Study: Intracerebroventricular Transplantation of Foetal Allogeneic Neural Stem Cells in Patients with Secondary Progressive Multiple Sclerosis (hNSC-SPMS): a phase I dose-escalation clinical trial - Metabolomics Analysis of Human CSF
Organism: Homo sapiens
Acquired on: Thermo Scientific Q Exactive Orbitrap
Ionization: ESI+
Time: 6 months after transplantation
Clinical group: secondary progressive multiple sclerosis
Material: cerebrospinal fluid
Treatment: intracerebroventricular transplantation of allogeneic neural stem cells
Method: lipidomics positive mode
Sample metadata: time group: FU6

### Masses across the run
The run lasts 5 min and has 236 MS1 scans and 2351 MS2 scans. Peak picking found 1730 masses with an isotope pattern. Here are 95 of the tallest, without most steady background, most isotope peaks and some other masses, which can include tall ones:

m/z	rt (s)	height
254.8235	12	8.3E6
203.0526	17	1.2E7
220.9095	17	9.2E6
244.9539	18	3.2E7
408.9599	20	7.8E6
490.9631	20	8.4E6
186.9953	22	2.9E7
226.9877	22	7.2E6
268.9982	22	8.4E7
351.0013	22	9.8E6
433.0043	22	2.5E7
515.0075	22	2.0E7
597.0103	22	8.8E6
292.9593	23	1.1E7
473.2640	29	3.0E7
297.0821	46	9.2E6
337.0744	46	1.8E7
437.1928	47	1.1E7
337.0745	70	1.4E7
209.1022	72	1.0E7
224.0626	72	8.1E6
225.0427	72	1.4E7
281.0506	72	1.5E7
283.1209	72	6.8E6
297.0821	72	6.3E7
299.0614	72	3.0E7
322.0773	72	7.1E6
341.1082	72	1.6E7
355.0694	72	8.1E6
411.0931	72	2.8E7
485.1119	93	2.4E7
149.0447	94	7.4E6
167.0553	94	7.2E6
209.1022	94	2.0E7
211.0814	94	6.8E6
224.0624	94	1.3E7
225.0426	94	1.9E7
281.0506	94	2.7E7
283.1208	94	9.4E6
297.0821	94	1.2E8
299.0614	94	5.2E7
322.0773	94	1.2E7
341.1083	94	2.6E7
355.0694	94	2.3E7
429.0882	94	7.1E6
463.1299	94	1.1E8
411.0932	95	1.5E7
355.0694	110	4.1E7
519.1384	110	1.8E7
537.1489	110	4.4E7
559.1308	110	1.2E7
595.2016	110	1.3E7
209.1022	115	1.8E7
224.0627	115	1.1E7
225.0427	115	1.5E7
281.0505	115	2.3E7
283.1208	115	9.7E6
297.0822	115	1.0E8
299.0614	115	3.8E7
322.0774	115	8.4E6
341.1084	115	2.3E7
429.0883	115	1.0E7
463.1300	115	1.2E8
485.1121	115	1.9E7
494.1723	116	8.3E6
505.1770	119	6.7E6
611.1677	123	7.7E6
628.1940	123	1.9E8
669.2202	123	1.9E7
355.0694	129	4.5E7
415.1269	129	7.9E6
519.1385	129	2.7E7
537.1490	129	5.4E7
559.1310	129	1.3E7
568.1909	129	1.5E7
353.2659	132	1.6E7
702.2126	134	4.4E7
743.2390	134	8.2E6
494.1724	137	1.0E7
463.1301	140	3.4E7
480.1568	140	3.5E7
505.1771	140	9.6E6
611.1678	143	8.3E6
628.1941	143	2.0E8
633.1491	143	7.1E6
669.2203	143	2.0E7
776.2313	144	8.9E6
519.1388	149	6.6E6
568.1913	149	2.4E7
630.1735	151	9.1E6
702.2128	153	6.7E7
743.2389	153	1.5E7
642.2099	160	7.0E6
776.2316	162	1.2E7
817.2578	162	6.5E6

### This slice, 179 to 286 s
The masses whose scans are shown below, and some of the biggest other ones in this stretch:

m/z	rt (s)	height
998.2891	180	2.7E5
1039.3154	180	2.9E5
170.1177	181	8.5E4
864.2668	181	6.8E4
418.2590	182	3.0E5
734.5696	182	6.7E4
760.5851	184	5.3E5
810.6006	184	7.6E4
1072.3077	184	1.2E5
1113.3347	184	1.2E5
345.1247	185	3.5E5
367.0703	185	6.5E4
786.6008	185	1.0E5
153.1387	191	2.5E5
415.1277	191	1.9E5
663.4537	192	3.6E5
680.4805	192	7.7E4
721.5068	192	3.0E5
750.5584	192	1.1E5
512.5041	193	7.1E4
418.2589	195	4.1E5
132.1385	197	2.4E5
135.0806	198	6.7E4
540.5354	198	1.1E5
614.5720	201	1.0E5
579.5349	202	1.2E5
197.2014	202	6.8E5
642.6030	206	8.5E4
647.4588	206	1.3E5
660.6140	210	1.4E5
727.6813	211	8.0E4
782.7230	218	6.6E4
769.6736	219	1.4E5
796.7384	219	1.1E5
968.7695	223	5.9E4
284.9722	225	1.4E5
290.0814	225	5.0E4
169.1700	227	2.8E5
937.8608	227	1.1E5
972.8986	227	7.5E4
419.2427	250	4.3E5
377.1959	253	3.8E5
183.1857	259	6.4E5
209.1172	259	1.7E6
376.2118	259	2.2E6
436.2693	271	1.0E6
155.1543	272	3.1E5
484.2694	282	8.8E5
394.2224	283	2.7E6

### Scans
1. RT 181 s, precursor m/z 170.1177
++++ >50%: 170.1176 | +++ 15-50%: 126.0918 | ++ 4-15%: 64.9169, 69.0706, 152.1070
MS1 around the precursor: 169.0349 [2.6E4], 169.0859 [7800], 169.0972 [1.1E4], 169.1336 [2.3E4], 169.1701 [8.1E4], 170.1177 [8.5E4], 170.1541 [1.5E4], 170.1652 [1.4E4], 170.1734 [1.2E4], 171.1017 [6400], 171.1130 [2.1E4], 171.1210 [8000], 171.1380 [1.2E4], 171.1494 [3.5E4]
The ion is C9H16NO2+. Confidence 0.98.
Peak formulas, by exact mass:
  69.0706: C5H9+
  126.0918: C7H12NO+ (C2H4O lost)
  152.1070: C9H14NO+ (H2O lost)
  170.1176: C9H16NO2+ (precursor)

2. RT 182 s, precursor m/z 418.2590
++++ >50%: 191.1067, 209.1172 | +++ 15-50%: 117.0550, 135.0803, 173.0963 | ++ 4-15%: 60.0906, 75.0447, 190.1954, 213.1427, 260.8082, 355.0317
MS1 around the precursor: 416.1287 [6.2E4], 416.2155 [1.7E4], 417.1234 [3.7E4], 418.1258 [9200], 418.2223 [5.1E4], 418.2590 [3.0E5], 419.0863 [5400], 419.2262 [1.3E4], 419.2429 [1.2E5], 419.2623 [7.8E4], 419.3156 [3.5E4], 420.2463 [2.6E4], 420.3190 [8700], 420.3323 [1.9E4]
The ion is C24H36NO5+. Confidence 1.00. Class: Benzene and substituted derivatives.
Peak formulas, by exact mass:
  75.0447: C3H7O2+
  117.0550: C5H9O3+
  135.0803: C9H11O+
  173.0963: C12H13O+
  191.1067: C12H15O2+
  209.1172: C12H17O3+

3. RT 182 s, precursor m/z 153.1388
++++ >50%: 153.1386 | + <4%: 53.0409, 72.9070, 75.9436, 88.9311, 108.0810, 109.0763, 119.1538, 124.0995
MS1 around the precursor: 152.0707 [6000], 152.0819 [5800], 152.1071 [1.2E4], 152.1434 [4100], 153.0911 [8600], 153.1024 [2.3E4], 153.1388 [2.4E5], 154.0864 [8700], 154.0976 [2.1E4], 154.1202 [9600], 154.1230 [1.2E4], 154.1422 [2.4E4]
The ion is C9H17N2+. Confidence 0.93.
Peak formulas, by exact mass:
  108.0810: C7H10N+ (C2H7N lost)
  109.0763: C6H9N2+ (C3H8 lost)
  153.1386: C9H17N2+ (precursor)

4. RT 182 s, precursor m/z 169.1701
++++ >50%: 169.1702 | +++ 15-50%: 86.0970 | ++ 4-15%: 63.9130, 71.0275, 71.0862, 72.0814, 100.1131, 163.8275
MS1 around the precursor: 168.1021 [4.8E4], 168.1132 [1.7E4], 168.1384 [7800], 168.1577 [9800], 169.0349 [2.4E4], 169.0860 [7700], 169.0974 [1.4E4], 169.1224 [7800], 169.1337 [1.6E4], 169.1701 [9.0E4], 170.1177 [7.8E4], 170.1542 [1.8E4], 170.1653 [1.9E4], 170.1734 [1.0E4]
The ion is C10H21N2+. Confidence 0.99.
Peak formulas, by exact mass:
  71.0862: C5H11+ (C5H10N2 lost)
  72.0814: C4H10N+ (C6H11N lost)
  86.0970: C5H12N+ (C5H9N lost)
  100.1131: C6H14N+ (C4H7N lost)
  169.1702: C10H21N2+ (precursor)

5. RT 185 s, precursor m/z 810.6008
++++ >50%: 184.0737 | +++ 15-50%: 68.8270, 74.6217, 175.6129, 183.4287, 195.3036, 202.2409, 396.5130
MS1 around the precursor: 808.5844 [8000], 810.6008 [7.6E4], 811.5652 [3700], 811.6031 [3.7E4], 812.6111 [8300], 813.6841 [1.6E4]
Tentative composition C46H85NO8P+. A better scan would help confirm this. Much of the strong signal is not assigned to this ion.

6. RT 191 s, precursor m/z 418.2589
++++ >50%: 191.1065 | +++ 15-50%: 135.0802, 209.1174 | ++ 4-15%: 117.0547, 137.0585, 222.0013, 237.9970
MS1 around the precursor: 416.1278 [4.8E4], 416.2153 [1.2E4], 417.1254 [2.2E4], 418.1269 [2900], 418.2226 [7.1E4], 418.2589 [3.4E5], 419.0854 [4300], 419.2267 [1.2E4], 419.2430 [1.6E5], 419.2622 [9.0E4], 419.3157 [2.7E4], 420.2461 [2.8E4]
C24H36NO5+; most likely C24H32O5 as [M+NH4]+. No structure assigned. Confidence 0.97.
Chance of each structure for C24H32O5 [M+NH4]+:
  0.27 CCCOCC(O)COc1ccc(C(C)(C)c2ccc(OCC3CO3)cc2)cc1
  0.16 CC(C)OCC(O)COc1ccc(C(C)(C)c2ccc(OCC3CO3)cc2)cc1 (in silico)
  0.57 other
Peak formulas, by exact mass:
  117.0547: C5H9O3+
  135.0802: C9H11O+
  191.1065: C12H15O2+
  209.1174: C12H17O3+

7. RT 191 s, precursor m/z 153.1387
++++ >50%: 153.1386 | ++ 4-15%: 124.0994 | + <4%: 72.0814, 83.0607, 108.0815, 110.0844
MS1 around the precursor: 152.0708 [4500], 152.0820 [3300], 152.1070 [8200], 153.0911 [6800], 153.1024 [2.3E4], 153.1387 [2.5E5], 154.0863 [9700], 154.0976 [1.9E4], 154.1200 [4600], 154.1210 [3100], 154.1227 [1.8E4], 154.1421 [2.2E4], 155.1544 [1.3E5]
The ion is C9H17N2+. Confidence 0.99.
Peak formulas, by exact mass:
  72.0814: C4H10N+ (C5H7N lost)
  83.0607: C4H7N2+ (C5H10 lost)
  108.0815: C7H10N+ (C2H7N lost)
  153.1386: C9H17N2+ (precursor)

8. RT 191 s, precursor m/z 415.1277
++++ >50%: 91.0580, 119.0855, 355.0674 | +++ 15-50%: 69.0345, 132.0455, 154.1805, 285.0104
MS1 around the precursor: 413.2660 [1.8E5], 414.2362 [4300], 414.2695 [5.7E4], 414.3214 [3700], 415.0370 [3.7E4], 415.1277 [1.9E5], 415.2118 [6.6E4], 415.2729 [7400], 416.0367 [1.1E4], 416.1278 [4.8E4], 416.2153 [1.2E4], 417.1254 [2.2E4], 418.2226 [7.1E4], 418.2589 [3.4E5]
Likely siloxane background ion. Confidence 0.95.

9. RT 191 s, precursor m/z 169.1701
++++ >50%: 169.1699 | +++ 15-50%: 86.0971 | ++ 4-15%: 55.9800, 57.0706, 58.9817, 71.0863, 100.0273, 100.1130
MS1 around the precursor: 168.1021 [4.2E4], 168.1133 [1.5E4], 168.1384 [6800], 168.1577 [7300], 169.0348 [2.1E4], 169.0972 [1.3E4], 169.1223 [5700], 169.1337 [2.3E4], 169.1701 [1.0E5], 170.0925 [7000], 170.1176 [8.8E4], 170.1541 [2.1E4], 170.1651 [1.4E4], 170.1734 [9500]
The ion is C10H21N2+. Confidence 0.99.
Peak formulas, by exact mass:
  57.0706: C4H9+
  71.0863: C5H11+ (C5H10N2 lost)
  86.0971: C5H12N+ (C5H9N lost)
  100.1130: C6H14N+ (C4H7N lost)
  169.1699: C10H21N2+ (precursor)

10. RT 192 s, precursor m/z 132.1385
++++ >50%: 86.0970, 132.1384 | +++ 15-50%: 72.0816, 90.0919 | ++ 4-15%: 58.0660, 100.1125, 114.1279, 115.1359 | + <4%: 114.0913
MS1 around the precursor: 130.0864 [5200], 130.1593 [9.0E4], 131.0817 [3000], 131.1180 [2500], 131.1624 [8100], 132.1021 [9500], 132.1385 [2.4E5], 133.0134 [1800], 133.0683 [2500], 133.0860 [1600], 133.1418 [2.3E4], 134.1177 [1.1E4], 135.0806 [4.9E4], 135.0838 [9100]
The ion is C7H18NO+. Confidence 1.00. Class: Organonitrogen compounds.
Peak formulas, by exact mass:
  58.0660: C3H8N+ (C4H10O lost)
  72.0816: C4H10N+ (C3H8O lost)
  86.0970: C5H12N+ (C2H6O lost)
  90.0919: C4H12NO+ (C3H6 lost)
  100.1125: C6H14N+ (CH4O lost)
  114.1279: C7H16N+ (H2O lost)
  132.1384: C7H18NO+ (precursor)

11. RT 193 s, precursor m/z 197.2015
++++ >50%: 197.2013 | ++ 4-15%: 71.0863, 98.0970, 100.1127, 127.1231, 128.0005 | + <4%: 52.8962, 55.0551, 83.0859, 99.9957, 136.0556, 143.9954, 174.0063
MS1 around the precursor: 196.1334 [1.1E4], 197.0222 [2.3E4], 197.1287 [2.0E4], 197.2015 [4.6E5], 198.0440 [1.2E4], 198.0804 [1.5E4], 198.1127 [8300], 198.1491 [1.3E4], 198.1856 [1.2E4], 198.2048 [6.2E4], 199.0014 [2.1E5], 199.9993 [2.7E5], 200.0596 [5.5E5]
The ion is C12H25N2+. Confidence 0.99.
Peak formulas, by exact mass:
  55.0551: C4H7+
  71.0863: C5H11+
  83.0859: C6H11+
  98.0970: C6H12N+ (C6H13N lost)
  100.1127: C6H14N+ (C6H11N lost)
  127.1231: C7H15N2+ (C5H10 lost)
  197.2013: C12H25N2+ (precursor)

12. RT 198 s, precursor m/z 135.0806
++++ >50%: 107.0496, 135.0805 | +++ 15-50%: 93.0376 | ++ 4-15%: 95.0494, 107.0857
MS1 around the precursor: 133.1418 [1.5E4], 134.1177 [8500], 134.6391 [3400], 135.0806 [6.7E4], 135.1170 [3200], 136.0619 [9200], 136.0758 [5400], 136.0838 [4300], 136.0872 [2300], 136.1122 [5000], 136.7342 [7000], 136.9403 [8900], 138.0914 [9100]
The ion is C9H11O+. Confidence 1.00.
Chance of each structure:
  0.15 1-phenoxypropan-2-ol, CC(O)COc1ccccc1 as [M+H-H2O]+
  0.05 anol, CC=Cc1ccc(O)cc1 as [M+H]+
  0.80 other
Peak formulas, by exact mass:
  95.0494: C6H7O+ (C3H4 lost)
  107.0496: C7H7O+ (C2H4 lost)
  107.0857: C8H11+ (CO lost)
  135.0805: C9H11O+ (precursor)

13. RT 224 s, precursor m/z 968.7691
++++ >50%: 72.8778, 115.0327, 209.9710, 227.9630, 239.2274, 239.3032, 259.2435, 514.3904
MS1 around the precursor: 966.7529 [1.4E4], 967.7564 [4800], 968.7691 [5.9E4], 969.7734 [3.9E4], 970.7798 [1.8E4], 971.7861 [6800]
Tentative composition C63H102NO6+. Much of the strong signal is not assigned to this ion.

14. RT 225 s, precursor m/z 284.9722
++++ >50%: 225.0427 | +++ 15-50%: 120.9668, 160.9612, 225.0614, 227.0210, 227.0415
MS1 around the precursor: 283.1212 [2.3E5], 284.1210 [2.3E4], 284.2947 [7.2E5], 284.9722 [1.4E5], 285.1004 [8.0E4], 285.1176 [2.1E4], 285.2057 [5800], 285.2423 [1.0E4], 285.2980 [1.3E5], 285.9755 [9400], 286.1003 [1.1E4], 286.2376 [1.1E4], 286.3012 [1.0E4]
Likely siloxane background ion. Confidence 0.95. The spectrum may be mixed.

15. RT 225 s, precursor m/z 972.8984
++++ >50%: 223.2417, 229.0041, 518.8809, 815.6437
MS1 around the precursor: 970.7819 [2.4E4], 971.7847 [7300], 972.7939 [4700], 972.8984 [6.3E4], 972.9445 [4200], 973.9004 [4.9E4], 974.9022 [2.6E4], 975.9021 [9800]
Tentative composition C62H118NO6+. A better scan would help confirm this. Much of the strong signal is not assigned to this ion.

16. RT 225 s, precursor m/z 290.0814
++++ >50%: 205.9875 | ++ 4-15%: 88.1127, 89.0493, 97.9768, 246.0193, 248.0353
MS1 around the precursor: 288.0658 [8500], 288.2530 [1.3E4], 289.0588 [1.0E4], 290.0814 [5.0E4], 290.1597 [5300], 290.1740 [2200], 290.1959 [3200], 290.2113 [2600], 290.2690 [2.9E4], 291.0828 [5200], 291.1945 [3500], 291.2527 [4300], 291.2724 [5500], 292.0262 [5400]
Precursor loses C3H6 to 248.0353. No confident formula. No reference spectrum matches.

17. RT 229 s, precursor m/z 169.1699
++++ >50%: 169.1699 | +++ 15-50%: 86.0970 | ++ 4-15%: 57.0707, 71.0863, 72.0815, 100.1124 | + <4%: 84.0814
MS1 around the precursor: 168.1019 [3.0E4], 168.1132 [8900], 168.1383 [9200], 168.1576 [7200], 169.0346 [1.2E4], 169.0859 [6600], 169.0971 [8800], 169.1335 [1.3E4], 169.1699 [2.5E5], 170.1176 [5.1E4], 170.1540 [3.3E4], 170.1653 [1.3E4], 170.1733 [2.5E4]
The ion is C10H21N2+. Confidence 0.99.
Peak formulas, by exact mass:
  57.0707: C4H9+
  71.0863: C5H11+ (C5H10N2 lost)
  72.0815: C4H10N+ (C6H11N lost)
  84.0814: C5H10N+ (C5H11N lost)
  86.0970: C5H12N+ (C5H9N lost)
  100.1124: C6H14N+ (C4H7N lost)
  169.1699: C10H21N2+ (precursor)

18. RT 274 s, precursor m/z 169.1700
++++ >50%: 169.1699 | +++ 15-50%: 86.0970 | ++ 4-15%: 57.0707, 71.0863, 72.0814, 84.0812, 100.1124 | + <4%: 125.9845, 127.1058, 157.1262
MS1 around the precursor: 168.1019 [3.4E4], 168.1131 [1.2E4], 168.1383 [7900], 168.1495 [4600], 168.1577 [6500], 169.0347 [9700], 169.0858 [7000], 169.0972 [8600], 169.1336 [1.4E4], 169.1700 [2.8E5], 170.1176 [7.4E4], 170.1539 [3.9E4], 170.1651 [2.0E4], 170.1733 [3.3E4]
The ion is C10H21N2+. Confidence 0.99.
Peak formulas, by exact mass:
  57.0707: C4H9+
  71.0863: C5H11+ (C5H10N2 lost)
  72.0814: C4H10N+ (C6H11N lost)
  84.0812: C5H10N+ (C5H11N lost)
  86.0970: C5H12N+ (C5H9N lost)
  100.1124: C6H14N+ (C4H7N lost)
  169.1699: C10H21N2+ (precursor)

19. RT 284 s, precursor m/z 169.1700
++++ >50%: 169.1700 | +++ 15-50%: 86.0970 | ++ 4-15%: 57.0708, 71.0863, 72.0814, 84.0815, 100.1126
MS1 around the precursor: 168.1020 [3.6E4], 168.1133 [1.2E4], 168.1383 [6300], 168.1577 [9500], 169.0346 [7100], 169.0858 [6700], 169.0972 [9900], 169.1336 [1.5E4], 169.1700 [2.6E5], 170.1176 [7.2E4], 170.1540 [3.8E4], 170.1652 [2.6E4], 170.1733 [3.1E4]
The ion is C10H21N2+. Confidence 0.99.
Peak formulas, by exact mass:
  57.0708: C4H9+
  71.0863: C5H11+ (C5H10N2 lost)
  72.0814: C4H10N+ (C6H11N lost)
  84.0815: C5H10N+ (C5H11N lost)
  86.0970: C5H12N+ (C5H9N lost)
  100.1126: C6H14N+ (C4H7N lost)
  169.1700: C10H21N2+ (precursor)

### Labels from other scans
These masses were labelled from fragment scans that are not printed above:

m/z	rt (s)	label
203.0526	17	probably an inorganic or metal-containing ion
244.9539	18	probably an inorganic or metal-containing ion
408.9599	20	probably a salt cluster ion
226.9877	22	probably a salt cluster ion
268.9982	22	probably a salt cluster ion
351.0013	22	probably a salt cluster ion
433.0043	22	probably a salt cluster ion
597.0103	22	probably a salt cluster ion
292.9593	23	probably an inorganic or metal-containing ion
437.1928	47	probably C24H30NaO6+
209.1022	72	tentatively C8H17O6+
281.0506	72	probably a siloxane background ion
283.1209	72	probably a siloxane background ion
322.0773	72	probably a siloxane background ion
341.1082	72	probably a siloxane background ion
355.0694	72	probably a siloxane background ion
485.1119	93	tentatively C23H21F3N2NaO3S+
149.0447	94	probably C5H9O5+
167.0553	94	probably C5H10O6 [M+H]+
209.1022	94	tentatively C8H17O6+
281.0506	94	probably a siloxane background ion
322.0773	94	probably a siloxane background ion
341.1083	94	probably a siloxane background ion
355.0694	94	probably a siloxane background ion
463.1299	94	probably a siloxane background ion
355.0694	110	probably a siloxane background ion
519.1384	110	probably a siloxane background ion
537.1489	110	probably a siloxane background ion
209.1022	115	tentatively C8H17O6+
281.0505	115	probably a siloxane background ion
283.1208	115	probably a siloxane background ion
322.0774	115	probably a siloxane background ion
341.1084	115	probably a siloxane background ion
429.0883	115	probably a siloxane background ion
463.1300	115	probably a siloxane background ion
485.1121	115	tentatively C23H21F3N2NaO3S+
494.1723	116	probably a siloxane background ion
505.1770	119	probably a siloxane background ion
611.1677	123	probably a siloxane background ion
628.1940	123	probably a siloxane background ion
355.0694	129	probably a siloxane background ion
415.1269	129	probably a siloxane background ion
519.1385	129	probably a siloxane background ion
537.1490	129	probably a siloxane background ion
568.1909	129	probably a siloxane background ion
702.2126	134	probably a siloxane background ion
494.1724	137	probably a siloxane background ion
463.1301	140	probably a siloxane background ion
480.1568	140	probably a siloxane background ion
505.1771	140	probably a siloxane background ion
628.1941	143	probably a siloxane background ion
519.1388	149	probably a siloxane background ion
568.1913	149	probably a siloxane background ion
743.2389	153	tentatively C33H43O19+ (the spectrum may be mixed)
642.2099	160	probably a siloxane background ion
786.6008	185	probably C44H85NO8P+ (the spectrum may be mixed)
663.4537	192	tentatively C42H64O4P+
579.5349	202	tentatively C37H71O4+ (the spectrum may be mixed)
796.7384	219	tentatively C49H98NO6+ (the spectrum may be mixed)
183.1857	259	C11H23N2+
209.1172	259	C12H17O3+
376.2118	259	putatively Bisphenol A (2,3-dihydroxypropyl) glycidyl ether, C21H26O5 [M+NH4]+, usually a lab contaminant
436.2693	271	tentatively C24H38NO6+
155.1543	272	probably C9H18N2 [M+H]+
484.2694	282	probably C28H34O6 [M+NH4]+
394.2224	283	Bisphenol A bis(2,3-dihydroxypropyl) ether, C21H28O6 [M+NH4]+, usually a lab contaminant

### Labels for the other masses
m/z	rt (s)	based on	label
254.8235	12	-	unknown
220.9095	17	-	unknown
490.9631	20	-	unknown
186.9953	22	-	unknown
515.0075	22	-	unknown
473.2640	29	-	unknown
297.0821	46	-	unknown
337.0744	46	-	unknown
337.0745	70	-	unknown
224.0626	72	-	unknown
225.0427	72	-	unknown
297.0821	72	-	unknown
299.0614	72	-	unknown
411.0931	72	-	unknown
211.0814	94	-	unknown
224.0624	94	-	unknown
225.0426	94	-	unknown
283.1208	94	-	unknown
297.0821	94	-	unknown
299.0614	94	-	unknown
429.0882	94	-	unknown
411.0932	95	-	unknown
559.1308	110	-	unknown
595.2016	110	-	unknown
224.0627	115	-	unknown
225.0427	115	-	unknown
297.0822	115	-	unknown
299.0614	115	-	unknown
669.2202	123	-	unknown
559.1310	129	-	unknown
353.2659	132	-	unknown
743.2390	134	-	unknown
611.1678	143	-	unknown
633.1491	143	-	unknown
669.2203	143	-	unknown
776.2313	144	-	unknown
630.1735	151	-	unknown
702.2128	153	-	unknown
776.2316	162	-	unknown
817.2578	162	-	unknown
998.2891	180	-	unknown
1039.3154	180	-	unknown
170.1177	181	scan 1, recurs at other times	C9H16NO2+ (perhaps background, or a peak's tail)
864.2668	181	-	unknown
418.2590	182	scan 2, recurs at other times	C24H36NO5+ (perhaps background, or a peak's tail)
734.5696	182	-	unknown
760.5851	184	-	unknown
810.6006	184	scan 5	tentatively C46H85NO8P+ (the spectrum may be mixed)
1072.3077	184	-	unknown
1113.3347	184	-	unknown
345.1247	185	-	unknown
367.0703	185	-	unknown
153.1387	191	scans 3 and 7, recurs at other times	C9H17N2+ (perhaps background, or a peak's tail)
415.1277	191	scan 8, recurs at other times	probably a siloxane background ion (perhaps background, or a peak's tail)
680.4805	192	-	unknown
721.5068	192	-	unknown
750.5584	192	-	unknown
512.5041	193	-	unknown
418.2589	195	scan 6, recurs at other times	probably C24H32O5 [M+NH4]+ (perhaps background, or a peak's tail)
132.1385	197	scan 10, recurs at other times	C7H18NO+ (perhaps background, or a peak's tail)
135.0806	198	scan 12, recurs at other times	C9H11O+ (perhaps background, or a peak's tail)
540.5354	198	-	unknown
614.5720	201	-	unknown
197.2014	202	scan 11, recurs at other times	C12H25N2+ (perhaps background, or a peak's tail)
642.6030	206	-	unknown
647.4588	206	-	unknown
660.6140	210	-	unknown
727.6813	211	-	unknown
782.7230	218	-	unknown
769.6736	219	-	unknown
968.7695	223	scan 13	tentatively C63H102NO6+ (the spectrum may be mixed)
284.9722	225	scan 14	probably a siloxane background ion
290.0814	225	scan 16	unknown
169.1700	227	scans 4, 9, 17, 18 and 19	C10H21N2+
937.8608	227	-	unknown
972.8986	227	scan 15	tentatively C62H118NO6+ (the spectrum may be mixed)
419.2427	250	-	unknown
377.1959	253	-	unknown